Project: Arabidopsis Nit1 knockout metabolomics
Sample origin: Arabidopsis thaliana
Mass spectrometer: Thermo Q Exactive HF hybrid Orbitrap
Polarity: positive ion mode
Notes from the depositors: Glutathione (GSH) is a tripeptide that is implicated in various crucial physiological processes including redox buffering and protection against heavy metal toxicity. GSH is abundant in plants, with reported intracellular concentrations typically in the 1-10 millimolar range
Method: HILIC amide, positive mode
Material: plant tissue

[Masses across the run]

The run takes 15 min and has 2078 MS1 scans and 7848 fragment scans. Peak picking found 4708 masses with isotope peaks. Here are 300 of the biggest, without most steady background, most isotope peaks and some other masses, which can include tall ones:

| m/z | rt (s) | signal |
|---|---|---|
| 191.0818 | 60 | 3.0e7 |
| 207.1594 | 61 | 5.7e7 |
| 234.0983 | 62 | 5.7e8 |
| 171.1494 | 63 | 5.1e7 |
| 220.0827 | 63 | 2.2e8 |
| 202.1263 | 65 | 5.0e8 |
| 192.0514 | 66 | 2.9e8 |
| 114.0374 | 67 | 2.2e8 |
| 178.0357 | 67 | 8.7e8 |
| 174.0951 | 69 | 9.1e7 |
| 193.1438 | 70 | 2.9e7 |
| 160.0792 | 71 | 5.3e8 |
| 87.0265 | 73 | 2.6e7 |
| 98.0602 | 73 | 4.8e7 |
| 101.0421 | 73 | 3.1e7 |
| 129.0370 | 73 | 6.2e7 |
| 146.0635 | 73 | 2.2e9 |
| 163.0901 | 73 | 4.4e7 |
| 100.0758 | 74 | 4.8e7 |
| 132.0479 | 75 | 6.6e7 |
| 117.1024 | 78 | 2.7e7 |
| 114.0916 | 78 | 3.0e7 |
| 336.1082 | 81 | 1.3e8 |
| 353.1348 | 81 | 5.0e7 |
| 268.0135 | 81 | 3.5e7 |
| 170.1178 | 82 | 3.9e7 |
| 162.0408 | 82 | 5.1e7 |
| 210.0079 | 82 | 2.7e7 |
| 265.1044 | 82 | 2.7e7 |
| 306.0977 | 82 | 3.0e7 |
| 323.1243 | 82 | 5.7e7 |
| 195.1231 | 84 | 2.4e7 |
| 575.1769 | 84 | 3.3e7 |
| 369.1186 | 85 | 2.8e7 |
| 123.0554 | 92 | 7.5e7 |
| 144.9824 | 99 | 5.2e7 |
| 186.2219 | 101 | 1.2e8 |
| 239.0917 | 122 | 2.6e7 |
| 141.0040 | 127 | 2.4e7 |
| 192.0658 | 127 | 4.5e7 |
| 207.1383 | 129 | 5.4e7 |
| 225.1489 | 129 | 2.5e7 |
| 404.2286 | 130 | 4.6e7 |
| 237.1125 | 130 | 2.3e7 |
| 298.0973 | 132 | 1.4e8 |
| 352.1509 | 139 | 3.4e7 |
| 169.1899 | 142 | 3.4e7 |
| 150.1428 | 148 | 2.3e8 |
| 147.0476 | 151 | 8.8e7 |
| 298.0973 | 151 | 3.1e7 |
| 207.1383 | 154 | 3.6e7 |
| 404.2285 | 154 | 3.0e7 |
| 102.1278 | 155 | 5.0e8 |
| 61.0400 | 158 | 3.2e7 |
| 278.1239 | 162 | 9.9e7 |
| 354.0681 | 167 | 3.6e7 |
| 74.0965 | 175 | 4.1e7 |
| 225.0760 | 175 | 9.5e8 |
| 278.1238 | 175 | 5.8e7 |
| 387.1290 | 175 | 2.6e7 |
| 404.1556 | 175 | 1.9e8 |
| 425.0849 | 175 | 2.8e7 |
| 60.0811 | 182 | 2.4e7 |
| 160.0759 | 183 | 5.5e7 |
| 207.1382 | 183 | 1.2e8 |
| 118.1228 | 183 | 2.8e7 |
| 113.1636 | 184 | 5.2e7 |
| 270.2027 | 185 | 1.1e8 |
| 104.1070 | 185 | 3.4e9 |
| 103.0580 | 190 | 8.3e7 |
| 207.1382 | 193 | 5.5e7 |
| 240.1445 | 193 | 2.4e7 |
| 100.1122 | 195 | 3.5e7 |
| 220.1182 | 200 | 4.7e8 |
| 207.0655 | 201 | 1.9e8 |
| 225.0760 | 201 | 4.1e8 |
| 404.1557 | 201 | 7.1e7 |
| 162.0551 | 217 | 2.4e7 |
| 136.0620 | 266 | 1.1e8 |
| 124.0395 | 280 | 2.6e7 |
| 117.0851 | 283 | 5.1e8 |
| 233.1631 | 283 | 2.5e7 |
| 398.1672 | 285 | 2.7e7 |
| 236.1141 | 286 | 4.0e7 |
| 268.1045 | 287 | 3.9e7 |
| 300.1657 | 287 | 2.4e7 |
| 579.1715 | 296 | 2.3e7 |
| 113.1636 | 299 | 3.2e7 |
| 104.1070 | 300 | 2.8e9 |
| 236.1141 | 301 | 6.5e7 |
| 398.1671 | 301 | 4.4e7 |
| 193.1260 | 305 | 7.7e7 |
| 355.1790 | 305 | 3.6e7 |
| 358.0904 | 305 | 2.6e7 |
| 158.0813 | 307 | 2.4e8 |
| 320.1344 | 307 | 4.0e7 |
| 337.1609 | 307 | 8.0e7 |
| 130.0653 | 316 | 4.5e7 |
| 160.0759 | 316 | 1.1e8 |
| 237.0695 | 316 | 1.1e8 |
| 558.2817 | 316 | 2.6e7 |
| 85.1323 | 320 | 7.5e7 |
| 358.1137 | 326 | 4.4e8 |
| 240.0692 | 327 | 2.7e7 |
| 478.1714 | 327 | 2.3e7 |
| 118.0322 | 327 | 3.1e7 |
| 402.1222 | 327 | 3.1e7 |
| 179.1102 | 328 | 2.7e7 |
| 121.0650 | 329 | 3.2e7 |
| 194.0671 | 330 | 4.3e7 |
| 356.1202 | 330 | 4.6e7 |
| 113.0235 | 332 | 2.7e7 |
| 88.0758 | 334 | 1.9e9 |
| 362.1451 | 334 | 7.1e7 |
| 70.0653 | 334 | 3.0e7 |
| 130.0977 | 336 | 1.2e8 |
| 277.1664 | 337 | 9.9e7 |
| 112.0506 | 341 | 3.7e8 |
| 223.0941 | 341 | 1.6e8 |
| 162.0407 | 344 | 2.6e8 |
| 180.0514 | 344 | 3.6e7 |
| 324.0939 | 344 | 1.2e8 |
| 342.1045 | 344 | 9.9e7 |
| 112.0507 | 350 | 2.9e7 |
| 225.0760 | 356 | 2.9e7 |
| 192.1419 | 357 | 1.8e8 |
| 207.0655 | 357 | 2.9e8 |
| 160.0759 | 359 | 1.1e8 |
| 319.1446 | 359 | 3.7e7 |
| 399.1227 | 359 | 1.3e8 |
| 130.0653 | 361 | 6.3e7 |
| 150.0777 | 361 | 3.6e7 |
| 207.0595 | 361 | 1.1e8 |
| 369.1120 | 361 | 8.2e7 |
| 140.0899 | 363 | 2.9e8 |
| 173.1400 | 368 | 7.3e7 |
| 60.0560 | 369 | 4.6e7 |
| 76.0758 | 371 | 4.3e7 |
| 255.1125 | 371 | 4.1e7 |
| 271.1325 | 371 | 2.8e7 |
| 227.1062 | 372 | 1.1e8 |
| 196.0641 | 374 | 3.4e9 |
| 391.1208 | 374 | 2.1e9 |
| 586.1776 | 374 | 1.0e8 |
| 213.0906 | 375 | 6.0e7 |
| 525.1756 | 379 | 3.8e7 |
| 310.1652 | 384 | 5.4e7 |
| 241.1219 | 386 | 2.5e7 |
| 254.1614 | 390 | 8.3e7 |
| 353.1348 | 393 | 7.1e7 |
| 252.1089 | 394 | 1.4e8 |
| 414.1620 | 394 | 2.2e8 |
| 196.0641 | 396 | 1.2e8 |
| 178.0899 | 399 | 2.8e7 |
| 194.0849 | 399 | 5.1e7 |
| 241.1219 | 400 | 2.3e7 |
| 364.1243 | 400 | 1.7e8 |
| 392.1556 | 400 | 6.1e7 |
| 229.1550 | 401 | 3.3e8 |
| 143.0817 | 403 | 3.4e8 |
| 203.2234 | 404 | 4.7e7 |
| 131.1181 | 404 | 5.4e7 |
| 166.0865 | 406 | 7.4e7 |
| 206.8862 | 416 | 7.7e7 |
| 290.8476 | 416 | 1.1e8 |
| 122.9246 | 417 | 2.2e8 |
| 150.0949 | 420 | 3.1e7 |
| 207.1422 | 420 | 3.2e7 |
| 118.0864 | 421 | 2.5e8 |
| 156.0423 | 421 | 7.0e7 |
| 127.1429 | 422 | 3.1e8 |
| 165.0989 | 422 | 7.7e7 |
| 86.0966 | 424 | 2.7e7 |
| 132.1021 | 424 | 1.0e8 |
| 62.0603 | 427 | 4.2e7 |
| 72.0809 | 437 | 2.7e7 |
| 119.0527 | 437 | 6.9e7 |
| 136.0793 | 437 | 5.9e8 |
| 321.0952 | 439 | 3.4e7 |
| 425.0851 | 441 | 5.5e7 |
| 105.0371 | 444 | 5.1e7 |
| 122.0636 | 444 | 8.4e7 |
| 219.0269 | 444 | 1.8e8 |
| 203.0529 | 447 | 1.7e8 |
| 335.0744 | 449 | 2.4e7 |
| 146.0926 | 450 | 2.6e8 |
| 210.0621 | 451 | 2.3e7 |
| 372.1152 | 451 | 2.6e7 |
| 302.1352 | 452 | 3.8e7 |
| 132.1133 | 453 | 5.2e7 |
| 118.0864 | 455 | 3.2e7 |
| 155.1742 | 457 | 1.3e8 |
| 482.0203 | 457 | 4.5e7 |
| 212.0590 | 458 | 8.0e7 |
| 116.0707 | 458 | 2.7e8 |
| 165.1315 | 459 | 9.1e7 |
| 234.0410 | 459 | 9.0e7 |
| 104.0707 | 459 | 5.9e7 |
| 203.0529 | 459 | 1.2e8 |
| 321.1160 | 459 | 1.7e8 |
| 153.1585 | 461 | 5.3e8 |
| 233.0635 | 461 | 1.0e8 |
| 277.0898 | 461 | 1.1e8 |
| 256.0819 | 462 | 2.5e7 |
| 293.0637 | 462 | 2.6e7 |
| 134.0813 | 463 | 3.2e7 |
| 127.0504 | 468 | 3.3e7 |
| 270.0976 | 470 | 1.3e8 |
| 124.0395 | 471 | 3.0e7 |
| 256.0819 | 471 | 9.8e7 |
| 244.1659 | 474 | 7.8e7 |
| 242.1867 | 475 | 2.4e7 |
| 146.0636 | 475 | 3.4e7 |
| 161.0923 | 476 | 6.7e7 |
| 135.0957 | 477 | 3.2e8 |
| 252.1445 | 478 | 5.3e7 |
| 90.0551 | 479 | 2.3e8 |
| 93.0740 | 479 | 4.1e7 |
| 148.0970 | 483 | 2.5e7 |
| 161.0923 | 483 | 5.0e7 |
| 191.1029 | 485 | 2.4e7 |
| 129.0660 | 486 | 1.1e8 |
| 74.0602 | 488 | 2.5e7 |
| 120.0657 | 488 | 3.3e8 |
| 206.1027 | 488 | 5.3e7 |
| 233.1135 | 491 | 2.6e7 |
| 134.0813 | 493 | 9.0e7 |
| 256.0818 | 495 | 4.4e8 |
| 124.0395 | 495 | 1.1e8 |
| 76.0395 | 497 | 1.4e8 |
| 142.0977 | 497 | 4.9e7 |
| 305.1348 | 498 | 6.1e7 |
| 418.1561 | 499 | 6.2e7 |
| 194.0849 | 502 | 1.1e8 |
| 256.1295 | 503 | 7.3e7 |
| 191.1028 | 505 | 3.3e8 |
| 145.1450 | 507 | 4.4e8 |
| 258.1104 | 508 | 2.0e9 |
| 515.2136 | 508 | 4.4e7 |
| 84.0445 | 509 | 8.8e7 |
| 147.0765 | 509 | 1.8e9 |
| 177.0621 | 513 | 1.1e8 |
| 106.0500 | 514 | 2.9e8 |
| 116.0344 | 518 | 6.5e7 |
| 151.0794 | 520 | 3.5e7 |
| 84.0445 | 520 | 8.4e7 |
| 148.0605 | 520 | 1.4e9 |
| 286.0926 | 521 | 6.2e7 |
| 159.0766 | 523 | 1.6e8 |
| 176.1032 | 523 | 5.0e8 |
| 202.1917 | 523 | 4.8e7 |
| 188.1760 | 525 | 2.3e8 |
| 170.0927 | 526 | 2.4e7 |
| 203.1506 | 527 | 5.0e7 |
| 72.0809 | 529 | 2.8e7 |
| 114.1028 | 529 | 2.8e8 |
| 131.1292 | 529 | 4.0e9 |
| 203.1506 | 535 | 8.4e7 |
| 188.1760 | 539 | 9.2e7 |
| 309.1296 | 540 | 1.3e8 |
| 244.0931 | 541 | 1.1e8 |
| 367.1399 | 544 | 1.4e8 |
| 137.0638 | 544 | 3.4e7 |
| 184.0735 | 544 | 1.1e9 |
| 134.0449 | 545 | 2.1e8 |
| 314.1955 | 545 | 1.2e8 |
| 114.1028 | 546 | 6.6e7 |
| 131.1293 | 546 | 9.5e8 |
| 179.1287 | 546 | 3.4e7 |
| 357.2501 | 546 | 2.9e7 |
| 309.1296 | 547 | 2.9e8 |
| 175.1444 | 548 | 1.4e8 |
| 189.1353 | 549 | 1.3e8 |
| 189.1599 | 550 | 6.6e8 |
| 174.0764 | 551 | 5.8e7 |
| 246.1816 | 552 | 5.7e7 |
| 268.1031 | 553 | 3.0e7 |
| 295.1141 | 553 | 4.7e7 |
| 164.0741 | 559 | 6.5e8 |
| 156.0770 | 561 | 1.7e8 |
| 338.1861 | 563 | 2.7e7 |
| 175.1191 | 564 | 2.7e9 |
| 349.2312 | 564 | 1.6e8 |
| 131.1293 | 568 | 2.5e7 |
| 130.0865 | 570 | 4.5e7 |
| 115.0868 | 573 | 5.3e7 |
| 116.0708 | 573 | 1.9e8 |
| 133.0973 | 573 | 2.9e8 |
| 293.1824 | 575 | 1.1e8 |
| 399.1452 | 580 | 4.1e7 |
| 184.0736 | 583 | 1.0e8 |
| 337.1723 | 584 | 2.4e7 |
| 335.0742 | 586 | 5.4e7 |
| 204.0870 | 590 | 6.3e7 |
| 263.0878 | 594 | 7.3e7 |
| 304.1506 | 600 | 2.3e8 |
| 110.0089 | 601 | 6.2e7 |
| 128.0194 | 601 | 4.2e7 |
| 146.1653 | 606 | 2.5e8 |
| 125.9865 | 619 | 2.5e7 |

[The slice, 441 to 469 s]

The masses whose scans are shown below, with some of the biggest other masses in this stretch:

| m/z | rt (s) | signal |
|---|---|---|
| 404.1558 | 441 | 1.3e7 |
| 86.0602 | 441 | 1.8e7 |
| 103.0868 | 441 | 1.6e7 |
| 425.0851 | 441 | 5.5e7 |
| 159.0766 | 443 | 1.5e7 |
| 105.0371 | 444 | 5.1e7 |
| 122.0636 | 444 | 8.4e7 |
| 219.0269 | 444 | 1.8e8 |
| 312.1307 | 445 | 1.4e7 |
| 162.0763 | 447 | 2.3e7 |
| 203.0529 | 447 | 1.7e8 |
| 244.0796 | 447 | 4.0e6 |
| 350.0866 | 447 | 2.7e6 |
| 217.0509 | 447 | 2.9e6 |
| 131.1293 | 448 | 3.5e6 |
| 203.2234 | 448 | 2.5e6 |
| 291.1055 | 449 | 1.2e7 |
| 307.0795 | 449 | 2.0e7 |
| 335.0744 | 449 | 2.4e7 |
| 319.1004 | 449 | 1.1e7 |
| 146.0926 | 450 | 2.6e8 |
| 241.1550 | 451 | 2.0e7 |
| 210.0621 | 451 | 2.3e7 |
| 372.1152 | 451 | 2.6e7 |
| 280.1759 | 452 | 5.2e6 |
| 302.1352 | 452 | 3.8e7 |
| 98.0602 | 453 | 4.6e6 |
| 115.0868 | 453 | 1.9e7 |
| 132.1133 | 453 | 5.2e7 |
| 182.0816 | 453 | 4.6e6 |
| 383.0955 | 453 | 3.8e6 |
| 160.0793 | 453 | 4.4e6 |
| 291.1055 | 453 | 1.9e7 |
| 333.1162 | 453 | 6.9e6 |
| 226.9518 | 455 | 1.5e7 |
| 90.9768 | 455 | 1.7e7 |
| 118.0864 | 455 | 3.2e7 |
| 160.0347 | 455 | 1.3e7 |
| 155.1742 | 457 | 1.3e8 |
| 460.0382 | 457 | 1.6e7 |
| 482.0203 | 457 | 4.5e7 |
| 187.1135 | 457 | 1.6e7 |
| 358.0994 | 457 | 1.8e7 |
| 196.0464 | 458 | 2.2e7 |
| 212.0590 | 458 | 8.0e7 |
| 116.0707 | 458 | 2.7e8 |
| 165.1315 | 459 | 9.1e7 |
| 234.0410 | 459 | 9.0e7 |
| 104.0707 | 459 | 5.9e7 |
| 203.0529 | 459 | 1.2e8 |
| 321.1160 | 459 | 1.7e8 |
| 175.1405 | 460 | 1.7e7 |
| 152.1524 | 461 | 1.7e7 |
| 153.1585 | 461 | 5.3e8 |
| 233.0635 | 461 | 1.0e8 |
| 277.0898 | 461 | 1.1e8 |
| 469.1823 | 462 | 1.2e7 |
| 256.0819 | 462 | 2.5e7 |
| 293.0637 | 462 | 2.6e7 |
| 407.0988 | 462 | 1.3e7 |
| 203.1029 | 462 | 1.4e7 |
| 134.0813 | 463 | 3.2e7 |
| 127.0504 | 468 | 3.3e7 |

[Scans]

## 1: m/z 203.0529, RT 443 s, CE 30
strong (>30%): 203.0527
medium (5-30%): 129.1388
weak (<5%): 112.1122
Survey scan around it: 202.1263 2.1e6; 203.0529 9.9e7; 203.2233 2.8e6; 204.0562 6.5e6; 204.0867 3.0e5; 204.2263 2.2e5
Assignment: Tentative composition C6H12NaO6+. A better scan would help confirm this.

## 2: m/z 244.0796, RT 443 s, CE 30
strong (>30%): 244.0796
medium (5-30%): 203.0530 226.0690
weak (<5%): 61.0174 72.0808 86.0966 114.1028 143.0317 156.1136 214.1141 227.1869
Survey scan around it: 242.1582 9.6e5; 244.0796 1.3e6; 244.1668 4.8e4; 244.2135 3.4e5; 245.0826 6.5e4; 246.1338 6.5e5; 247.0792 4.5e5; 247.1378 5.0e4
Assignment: Ion C8H15NNaO6+, likely [M+Na]+ of C8H15NO6; structure open. Confidence 0.74.
Ranked candidates for C8H15NO6 [M+Na]+: N-acetylglucosamine, CC(=O)NC1C(O)OC(CO)C(O)C1O 18%; not listed 82%
Fragment ions: m/z 72.0808 C4H10N+; m/z 86.0966 C5H12N+; m/z 143.0317 C4H8NaO4+; m/z 203.0530 C6H12NaO6+; m/z 226.0690 C8H13NNaO5+; m/z 244.0796 precursor

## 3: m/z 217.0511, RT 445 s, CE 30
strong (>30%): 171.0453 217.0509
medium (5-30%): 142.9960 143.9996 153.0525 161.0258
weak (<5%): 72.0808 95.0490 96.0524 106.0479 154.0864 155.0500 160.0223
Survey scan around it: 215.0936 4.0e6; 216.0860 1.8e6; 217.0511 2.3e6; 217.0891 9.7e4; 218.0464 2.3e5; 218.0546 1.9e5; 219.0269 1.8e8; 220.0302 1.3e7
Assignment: Mass differences fit CH2O2 to 171.0453. By mass alone: 95.0490 C6H7O+.

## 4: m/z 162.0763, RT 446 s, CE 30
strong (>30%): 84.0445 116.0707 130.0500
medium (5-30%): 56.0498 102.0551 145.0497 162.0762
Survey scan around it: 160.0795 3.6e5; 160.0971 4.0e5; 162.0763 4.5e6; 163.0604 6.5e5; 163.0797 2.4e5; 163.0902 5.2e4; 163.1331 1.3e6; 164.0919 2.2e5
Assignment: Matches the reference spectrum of Glutamic acid gamma methyl ester. Formula C6H11NO4, ion [M+H]+, structure C(CC(N)C(=O)O)C(=O)OC.
Fragment ions: m/z 56.0498 C3H6N+; m/z 84.0445 C4H6NO+; m/z 102.0551 C4H8NO2+ (*CCC(N)C(=O)O); m/z 116.0707 C5H10NO2+; m/z 130.0500 C5H8NO3+; m/z 145.0497 C6H9O4+; m/z 162.0762 precursor

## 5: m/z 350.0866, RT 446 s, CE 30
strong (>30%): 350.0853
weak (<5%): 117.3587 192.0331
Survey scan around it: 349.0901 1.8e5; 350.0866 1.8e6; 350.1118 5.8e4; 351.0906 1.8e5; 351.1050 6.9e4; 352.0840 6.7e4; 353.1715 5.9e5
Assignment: The ion is C12H17KN5O5+. Another ion of the same compound would help confirm this.

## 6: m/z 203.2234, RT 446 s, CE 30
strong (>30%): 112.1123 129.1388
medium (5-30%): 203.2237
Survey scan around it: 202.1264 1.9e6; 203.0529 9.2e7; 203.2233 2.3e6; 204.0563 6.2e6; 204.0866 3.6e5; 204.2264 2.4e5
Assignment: [M+H]+ of C10H26N4, probably Spermine, NCCCNCCCCNCCCN. Confidence 0.80. Class: Organonitrogen compounds. The spectrum may be mixed.
Ranked candidates for C10H26N4 [M+H]+: Spermine, NCCCNCCCCNCCCN 80%; not listed 20%
Fragment ions: m/z 129.1388 C7H17N2+ (*CCCCNCCCN); m/z 203.2237 precursor

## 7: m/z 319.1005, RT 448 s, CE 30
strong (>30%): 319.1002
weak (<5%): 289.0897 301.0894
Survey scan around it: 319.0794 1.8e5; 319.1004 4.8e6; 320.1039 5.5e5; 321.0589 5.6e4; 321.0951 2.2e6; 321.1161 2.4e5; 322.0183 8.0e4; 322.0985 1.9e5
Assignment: Tentative composition C11H20NaO9+. Confidence 0.65.
Fragment ions: m/z 289.0897 C10H18NaO8+; m/z 301.0894 C11H18NaO8+; m/z 319.1002 precursor

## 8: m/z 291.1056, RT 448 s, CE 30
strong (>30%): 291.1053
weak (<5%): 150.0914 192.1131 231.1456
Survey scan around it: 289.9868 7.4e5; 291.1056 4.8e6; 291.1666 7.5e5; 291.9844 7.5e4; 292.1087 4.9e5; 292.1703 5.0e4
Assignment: The ion is C10H20NaO8+. Another ion of the same compound would help confirm this.

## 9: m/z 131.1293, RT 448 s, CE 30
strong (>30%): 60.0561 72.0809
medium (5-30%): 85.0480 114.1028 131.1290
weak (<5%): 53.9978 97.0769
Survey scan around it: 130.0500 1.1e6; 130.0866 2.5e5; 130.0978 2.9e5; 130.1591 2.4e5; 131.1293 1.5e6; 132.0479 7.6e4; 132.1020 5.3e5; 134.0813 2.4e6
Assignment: [M+H]+ of C5H14N4; probably Agmatine, N=C(N)NCCCCN or a near isomer. Confidence 0.81. Class: Organonitrogen compounds.
Ranked candidates for C5H14N4 [M+H]+: Agmatine, N=C(N)NCCCCN 45%; not listed 55%
Fragment ions: m/z 72.0809 C4H10N+; m/z 114.1028 C5H12N3+; m/z 131.1290 precursor

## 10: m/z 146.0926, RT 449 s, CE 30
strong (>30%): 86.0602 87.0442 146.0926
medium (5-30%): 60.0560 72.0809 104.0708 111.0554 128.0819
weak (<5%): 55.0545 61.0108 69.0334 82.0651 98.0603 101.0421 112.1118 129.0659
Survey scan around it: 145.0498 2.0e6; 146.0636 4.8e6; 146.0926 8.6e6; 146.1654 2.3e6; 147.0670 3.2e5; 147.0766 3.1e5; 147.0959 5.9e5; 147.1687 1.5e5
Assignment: Level 2: 4-guanidinobutanoic acid | C5H11N3O2 | [M+H]+ | NC(N)=NCCCC(=O)O Regioisomers cannot be ruled out by MS2. (Carboxylic acids and derivatives).
Fragment ions: m/z 69.0334 C4H5O+; m/z 86.0602 C4H8NO+; m/z 87.0442 C4H7O2+ (*CCCC(=O)O); m/z 104.0708 C4H10NO2+; m/z 111.0554 C5H7N2O+; m/z 128.0819 C5H10N3O+; m/z 129.0659 C5H9N2O2+; m/z 146.0926 precursor

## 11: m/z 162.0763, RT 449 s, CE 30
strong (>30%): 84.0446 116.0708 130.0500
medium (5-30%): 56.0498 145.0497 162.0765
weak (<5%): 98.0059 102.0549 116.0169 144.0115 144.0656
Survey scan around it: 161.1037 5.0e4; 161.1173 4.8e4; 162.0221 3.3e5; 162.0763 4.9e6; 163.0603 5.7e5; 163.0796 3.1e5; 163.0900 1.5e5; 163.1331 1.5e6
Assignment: [M+H]+, C6H11NO4, COC(=O)CCC(N)C(=O)O, Glutamic acid gamma methyl ester [level 2].
Fragment ions: m/z 56.0498 C3H6N+; m/z 84.0446 C4H6NO+; m/z 102.0549 C4H8NO2+ (*CCC(N)C(=O)O); m/z 116.0708 C5H10NO2+; m/z 130.0500 C5H8NO3+; m/z 144.0656 C6H10NO3+; m/z 145.0497 C6H9O4+; m/z 162.0765 precursor

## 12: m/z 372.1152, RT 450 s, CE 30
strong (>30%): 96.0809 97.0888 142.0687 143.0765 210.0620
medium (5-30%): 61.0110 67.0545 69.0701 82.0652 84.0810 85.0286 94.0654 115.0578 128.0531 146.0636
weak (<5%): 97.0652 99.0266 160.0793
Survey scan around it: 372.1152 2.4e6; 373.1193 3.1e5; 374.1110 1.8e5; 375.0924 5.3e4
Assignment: Ion C13H26NO7S2+, likely [M+H]+ of C13H25NO7S2; structure open. Confidence 0.98. Class: Organooxygen compounds.
Fragment ions: m/z 61.0110 C2H5S+; m/z 67.0545 C5H7+; m/z 69.0701 C5H9+; m/z 82.0652 C5H8N+; m/z 84.0810 C5H10N+; m/z 85.0286 C4H5O2+; m/z 94.0654 C6H8N+; m/z 96.0809 C6H10N+; m/z 97.0652 C6H9O+; m/z 115.0578 C6H11S+; m/z 128.0531 C6H10NS+; m/z 142.0687 C7H12NS+; m/z 146.0636 C6H12NOS+; m/z 160.0793 C7H14NOS+; m/z 210.0620 C7H16NO2S2+

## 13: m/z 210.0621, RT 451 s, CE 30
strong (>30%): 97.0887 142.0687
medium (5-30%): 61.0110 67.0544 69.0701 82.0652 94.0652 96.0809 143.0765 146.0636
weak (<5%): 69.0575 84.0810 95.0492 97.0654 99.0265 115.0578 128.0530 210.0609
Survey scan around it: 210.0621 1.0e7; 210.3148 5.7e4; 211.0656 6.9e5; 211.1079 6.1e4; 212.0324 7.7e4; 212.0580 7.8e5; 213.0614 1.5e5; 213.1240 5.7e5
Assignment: Appears at about the same time as scan 12, whose fragments include this mass, so it may be a piece formed before the scan. From this scan alone: Level 4: C7H16NO2S2+.
Fragment ions: m/z 61.0110 C2H5S+; m/z 67.0544 C5H7+; m/z 69.0701 C5H9+; m/z 82.0652 C5H8N+; m/z 94.0652 C6H8N+; m/z 96.0809 C6H10N+; m/z 128.0530 C6H10NS+; m/z 142.0687 C7H12NS+; m/z 146.0636 C6H12NOS+; m/z 210.0609 precursor

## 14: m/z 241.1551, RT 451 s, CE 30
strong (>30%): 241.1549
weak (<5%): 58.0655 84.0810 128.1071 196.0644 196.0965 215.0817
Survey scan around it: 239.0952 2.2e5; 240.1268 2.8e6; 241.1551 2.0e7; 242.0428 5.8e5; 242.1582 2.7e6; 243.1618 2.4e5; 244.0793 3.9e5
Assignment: The ion is C12H21N2O3+. Confidence 1.00. Class: Carboxylic acids and derivatives.
Fragment ions: m/z 58.0655 C3H8N+; m/z 84.0810 C5H10N+; m/z 128.1071 C7H14NO+; m/z 196.0965 C10H14NO3+; m/z 241.1549 precursor

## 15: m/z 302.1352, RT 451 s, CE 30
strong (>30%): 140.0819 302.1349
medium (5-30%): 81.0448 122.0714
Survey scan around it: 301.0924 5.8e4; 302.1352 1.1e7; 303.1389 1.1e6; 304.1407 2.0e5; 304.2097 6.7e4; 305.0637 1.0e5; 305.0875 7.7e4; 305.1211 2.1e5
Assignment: Ion C12H20N3O6+, likely [M+H]+ of C12H19N3O6; structure open. Confidence 0.99. Class: Organooxygen compounds.
Ranked candidates for C12H19N3O6 [M+H]+: Cc1ncc(COC2OC(CO)C(O)C(O)C2O)c(N)n1 (in silico) 16%; not listed 84%
Fragment ions: m/z 81.0448 C4H5N2+; m/z 122.0714 C6H8N3+; m/z 140.0819 C6H10N3O+; m/z 302.1349 precursor

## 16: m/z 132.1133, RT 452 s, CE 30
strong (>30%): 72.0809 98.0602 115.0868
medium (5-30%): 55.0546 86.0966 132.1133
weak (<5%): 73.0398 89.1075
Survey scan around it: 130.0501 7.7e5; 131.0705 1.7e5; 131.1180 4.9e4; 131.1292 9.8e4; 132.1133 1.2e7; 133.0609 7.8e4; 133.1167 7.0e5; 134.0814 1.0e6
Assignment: [M+H]+ of C5H13N3O; best candidate, uncertain: N-carbamoylputrescine, NCCCCNC(N)=O. Confidence 0.69. Class: Carboximidic acids and derivatives.
Ranked candidates for C5H13N3O [M+H]+: N-carbamoylputrescine, NCCCCNC(N)=O 69%; not listed 31%
Fragment ions: m/z 55.0546 C4H7+; m/z 72.0809 C4H10N+; m/z 115.0868 C5H11N2O+; m/z 132.1133 precursor

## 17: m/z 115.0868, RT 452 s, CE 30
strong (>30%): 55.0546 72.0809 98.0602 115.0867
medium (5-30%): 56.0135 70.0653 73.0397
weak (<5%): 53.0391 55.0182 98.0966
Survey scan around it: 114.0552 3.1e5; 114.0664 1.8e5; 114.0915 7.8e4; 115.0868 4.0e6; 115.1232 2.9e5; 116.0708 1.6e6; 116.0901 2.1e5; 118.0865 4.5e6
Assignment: Appears at about the same time as scan 16, and the two masses fit one molecule, C5H13N3O, as [M+H]+ there and [M+H-NH3]+ here. The ion is then C5H11N2O+.
Fragment ions: m/z 55.0546 C4H7+; m/z 56.0135 C2H2NO+; m/z 70.0653 C4H8N+; m/z 72.0809 C4H10N+; m/z 73.0397 C2H5N2O+; m/z 98.0602 C5H8NO+; m/z 115.0867 precursor

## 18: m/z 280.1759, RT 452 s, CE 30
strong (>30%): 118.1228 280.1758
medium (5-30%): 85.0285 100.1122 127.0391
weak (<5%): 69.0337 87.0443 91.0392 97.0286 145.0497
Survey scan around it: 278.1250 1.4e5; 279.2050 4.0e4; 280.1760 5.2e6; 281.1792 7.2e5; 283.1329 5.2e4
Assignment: The ion is C12H26NO6+. Confidence 1.00.
Fragment ions: m/z 69.0337 C4H5O+; m/z 85.0285 C4H5O2+; m/z 97.0286 C5H5O2+; m/z 100.1122 C6H14N+; m/z 118.1228 C6H16NO+; m/z 127.0391 C6H7O3+; m/z 280.1758 precursor

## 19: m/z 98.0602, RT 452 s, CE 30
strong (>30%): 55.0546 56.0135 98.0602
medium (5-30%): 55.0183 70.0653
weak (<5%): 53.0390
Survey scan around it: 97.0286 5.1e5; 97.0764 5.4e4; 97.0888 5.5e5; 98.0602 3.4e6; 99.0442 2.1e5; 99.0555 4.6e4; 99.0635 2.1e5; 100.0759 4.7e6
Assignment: The ion is C5H8NO+. May be an in-source fragment. Confidence 1.00.
Fragment ions: m/z 55.0183 C3H3O+; m/z 55.0546 C4H7+; m/z 56.0135 C2H2NO+; m/z 70.0653 C4H8N+; m/z 98.0602 precursor

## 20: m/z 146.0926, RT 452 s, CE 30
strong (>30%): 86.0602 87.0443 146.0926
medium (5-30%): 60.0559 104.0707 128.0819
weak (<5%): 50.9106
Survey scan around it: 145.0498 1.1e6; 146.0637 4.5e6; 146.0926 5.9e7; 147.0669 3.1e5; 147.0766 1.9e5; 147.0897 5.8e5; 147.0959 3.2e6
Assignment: C5H11N3O2, seen as [M+H]+. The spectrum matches 4-guanidinobutanoic acid, NC(N)=NCCCC(=O)O (MSI level 2). Class: Carboxylic acids and derivatives.
Fragment ions: m/z 86.0602 C4H8NO+; m/z 87.0443 C4H7O2+ (*CCCC(=O)O); m/z 104.0707 C4H10NO2+; m/z 128.0819 C5H10N3O+; m/z 146.0926 precursor

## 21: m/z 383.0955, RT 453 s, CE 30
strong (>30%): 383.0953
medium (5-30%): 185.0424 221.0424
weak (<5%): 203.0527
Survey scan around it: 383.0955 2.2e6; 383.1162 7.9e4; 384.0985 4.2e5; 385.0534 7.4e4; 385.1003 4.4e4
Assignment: Ion C15H20NaO10+, likely [M+Na]+ of C15H20O10; structure open. Confidence 0.99.
Fragment ions: m/z 185.0424 C6H10NaO5+; m/z 203.0527 C6H12NaO6+; m/z 221.0424 C9H10NaO5+; m/z 383.0953 precursor

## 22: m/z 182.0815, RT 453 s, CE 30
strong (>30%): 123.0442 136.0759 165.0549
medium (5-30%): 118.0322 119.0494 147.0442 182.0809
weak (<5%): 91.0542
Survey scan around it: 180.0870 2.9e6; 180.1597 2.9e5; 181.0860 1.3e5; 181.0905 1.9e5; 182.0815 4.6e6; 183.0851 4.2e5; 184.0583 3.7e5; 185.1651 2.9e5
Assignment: Neutral formula C9H11NO3 ([M+H]+); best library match Tyrosine, SMILES NC(Cc1ccc(O)cc1)C(=O)O. Belongs to Organic acids and derivatives > Carboxylic acids and derivatives.
Fragment ions: m/z 91.0542 C7H7+; m/z 119.0494 C8H7O+; m/z 123.0442 C7H7O2+; m/z 136.0759 C8H10NO+; m/z 147.0442 C9H7O2+; m/z 165.0549 C9H9O3+; m/z 182.0809 precursor

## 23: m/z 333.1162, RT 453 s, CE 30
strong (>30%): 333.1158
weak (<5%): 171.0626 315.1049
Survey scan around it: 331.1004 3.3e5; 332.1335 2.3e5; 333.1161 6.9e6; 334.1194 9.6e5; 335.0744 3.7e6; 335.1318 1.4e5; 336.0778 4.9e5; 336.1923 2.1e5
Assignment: The ion is C12H22NaO9+. Confidence 0.99.
Fragment ions: m/z 171.0626 C6H12NaO4+; m/z 315.1049 C12H20NaO8+; m/z 333.1158 precursor

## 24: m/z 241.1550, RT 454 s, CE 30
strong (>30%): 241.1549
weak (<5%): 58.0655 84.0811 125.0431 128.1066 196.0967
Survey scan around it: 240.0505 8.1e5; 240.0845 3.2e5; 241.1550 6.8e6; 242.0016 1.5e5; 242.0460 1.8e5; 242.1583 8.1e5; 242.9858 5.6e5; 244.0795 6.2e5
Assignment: The ion is C12H21N2O3+. Confidence 0.97.
Fragment ions: m/z 58.0655 C3H8N+; m/z 84.0811 C5H10N+; m/z 128.1066 C7H14NO+; m/z 196.0967 C10H14NO3+; m/z 241.1549 precursor

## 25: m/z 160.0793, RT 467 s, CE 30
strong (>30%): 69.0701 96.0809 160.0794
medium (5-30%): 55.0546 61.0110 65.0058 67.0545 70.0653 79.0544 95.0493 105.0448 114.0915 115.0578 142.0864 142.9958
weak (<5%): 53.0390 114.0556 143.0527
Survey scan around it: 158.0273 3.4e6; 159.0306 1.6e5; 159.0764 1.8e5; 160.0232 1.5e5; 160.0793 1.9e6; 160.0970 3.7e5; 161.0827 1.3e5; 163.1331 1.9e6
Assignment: Ion C7H14NOS+, likely [M+H]+ of C7H13NOS; structure open. Confidence 0.84.
Ranked candidates for C7H13NOS [M+H]+: 6-methylsulfinylhexanenitrile, C[S+]([O-])CCCCCC#N 61%; 6-(methylthio)hexanenitrile oxide, CSCCCCCC#[N+][O-] 7%; not listed 32%
Fragment ions: m/z 55.0546 C4H7+; m/z 61.0110 C2H5S+; m/z 65.0058 CH5OS+; m/z 67.0545 C5H7+; m/z 69.0701 C5H9+; m/z 70.0653 C4H8N+; m/z 79.0544 C6H7+; m/z 95.0493 C6H7O+; m/z 96.0809 C6H10N+; m/z 114.0915 C6H12NO+; m/z 115.0578 C6H11S+; m/z 160.0794 precursor

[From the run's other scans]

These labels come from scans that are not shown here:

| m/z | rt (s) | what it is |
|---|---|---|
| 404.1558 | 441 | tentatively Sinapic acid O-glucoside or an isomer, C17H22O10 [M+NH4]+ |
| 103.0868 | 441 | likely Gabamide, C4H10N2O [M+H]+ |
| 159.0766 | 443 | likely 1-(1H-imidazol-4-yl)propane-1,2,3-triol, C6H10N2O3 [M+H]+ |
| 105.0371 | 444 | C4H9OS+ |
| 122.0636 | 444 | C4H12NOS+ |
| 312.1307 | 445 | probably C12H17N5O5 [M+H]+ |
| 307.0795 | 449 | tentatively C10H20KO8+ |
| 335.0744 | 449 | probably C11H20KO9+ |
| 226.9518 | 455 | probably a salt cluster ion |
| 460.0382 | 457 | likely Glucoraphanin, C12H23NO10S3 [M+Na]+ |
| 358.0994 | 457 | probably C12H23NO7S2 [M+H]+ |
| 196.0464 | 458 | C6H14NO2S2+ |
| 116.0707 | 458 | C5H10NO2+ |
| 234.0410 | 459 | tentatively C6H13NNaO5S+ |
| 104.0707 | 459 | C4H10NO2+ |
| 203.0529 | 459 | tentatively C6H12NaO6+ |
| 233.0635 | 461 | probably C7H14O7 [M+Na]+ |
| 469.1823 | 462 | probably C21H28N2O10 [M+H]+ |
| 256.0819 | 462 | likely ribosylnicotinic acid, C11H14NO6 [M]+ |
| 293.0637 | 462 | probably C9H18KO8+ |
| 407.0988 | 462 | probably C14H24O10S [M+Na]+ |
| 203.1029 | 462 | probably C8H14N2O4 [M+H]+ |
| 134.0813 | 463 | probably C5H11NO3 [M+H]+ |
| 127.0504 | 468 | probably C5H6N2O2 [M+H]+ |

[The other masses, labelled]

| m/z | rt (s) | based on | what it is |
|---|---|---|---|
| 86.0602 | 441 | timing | probably [M+H-NH3]+ of the molecule that gives 103.0868 (likely Gabamide) |
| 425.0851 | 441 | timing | probably [M+K]+ of the molecule that gives 404.1558 (tentatively Sinapic acid O-glucoside or an isomer) |
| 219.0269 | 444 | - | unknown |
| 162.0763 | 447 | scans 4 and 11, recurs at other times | putatively Glutamic acid gamma methyl ester, C6H11NO4 [M+H]+ (perhaps background, or a peak's tail) |
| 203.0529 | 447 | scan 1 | tentatively C6H12NaO6+ |
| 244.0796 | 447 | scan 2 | probably C8H15NO6 [M+Na]+ |
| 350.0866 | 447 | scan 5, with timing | probably [M+K]+ of the molecule that gives 312.1307 (C12H17N5O5) |
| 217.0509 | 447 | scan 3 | unknown |
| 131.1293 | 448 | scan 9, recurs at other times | likely Agmatine or an isomer, C5H14N4 [M+H]+ (perhaps background, or a peak's tail) |
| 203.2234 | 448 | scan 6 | likely Spermine, C10H26N4 [M+H]+ (the spectrum may be mixed) |
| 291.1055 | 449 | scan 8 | probably C10H20NaO8+ |
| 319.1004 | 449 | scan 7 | tentatively C11H20NaO9+ |
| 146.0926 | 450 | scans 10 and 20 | putatively 4-guanidinobutanoic acid, C5H11N3O2 [M+H]+ |
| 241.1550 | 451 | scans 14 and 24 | C12H21N2O3+ |
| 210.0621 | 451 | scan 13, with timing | C7H16NO2S2+, probably an in-source fragment of the molecule that gives 372.1152 (C13H25NO7S2) |
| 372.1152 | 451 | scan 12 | probably C13H25NO7S2 [M+H]+ |
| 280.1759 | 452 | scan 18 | C12H26NO6+ |
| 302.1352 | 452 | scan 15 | probably C12H19N3O6 [M+H]+ |
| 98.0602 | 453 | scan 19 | C5H8NO+ |
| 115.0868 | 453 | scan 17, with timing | probably [M+H-NH3]+ of the molecule that gives 132.1133 (tentatively N-carbamoylputrescine) |
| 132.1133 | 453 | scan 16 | tentatively N-carbamoylputrescine, C5H13N3O [M+H]+ |
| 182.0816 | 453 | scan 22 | putatively Tyrosine, C9H11NO3 [M+H]+ |
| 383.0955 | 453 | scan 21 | probably C15H20O10 [M+Na]+ |
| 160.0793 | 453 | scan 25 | probably C7H13NOS [M+H]+ |
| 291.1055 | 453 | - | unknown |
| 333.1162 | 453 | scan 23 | C12H22NaO9+ |
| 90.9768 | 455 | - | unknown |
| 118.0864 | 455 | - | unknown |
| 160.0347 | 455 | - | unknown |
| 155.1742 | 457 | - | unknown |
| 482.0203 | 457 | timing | probably [M+2Na-H]+ of the molecule that gives 460.0382 (likely Glucoraphanin) |
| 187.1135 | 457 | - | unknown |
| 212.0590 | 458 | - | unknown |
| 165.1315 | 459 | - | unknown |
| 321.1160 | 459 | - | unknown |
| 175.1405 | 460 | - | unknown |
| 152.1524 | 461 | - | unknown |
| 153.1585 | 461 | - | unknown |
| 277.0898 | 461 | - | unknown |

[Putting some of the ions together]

- At 441 s, 2 masses probably come from one molecule, tentatively Sinapic acid O-glucoside or an isomer (C17H22O10): 404.1558 [M+NH4]+ and 425.0851 [M+K]+.
- At 441 s, 2 masses probably come from one molecule, likely Gabamide (C4H10N2O): 103.0868 [M+H]+ and 86.0602 [M+H-NH3]+.
- At 445 s, 2 masses probably come from one molecule, C12H17N5O5: 312.1307 [M+H]+ and 350.0866 [M+K]+.
- At 451 s, 2 masses probably come from one molecule, C13H25NO7S2: 372.1152 [M+H]+ and 210.0621 fragment.
- At 453 s, 2 masses probably come from one molecule, tentatively N-carbamoylputrescine (C5H13N3O): 132.1133 [M+H]+ and 115.0868 [M+H-NH3]+.
- At 457 s, 2 masses probably come from one molecule, likely Glucoraphanin (C12H23NO10S3): 460.0382 [M+Na]+ and 482.0203 [M+2Na-H]+.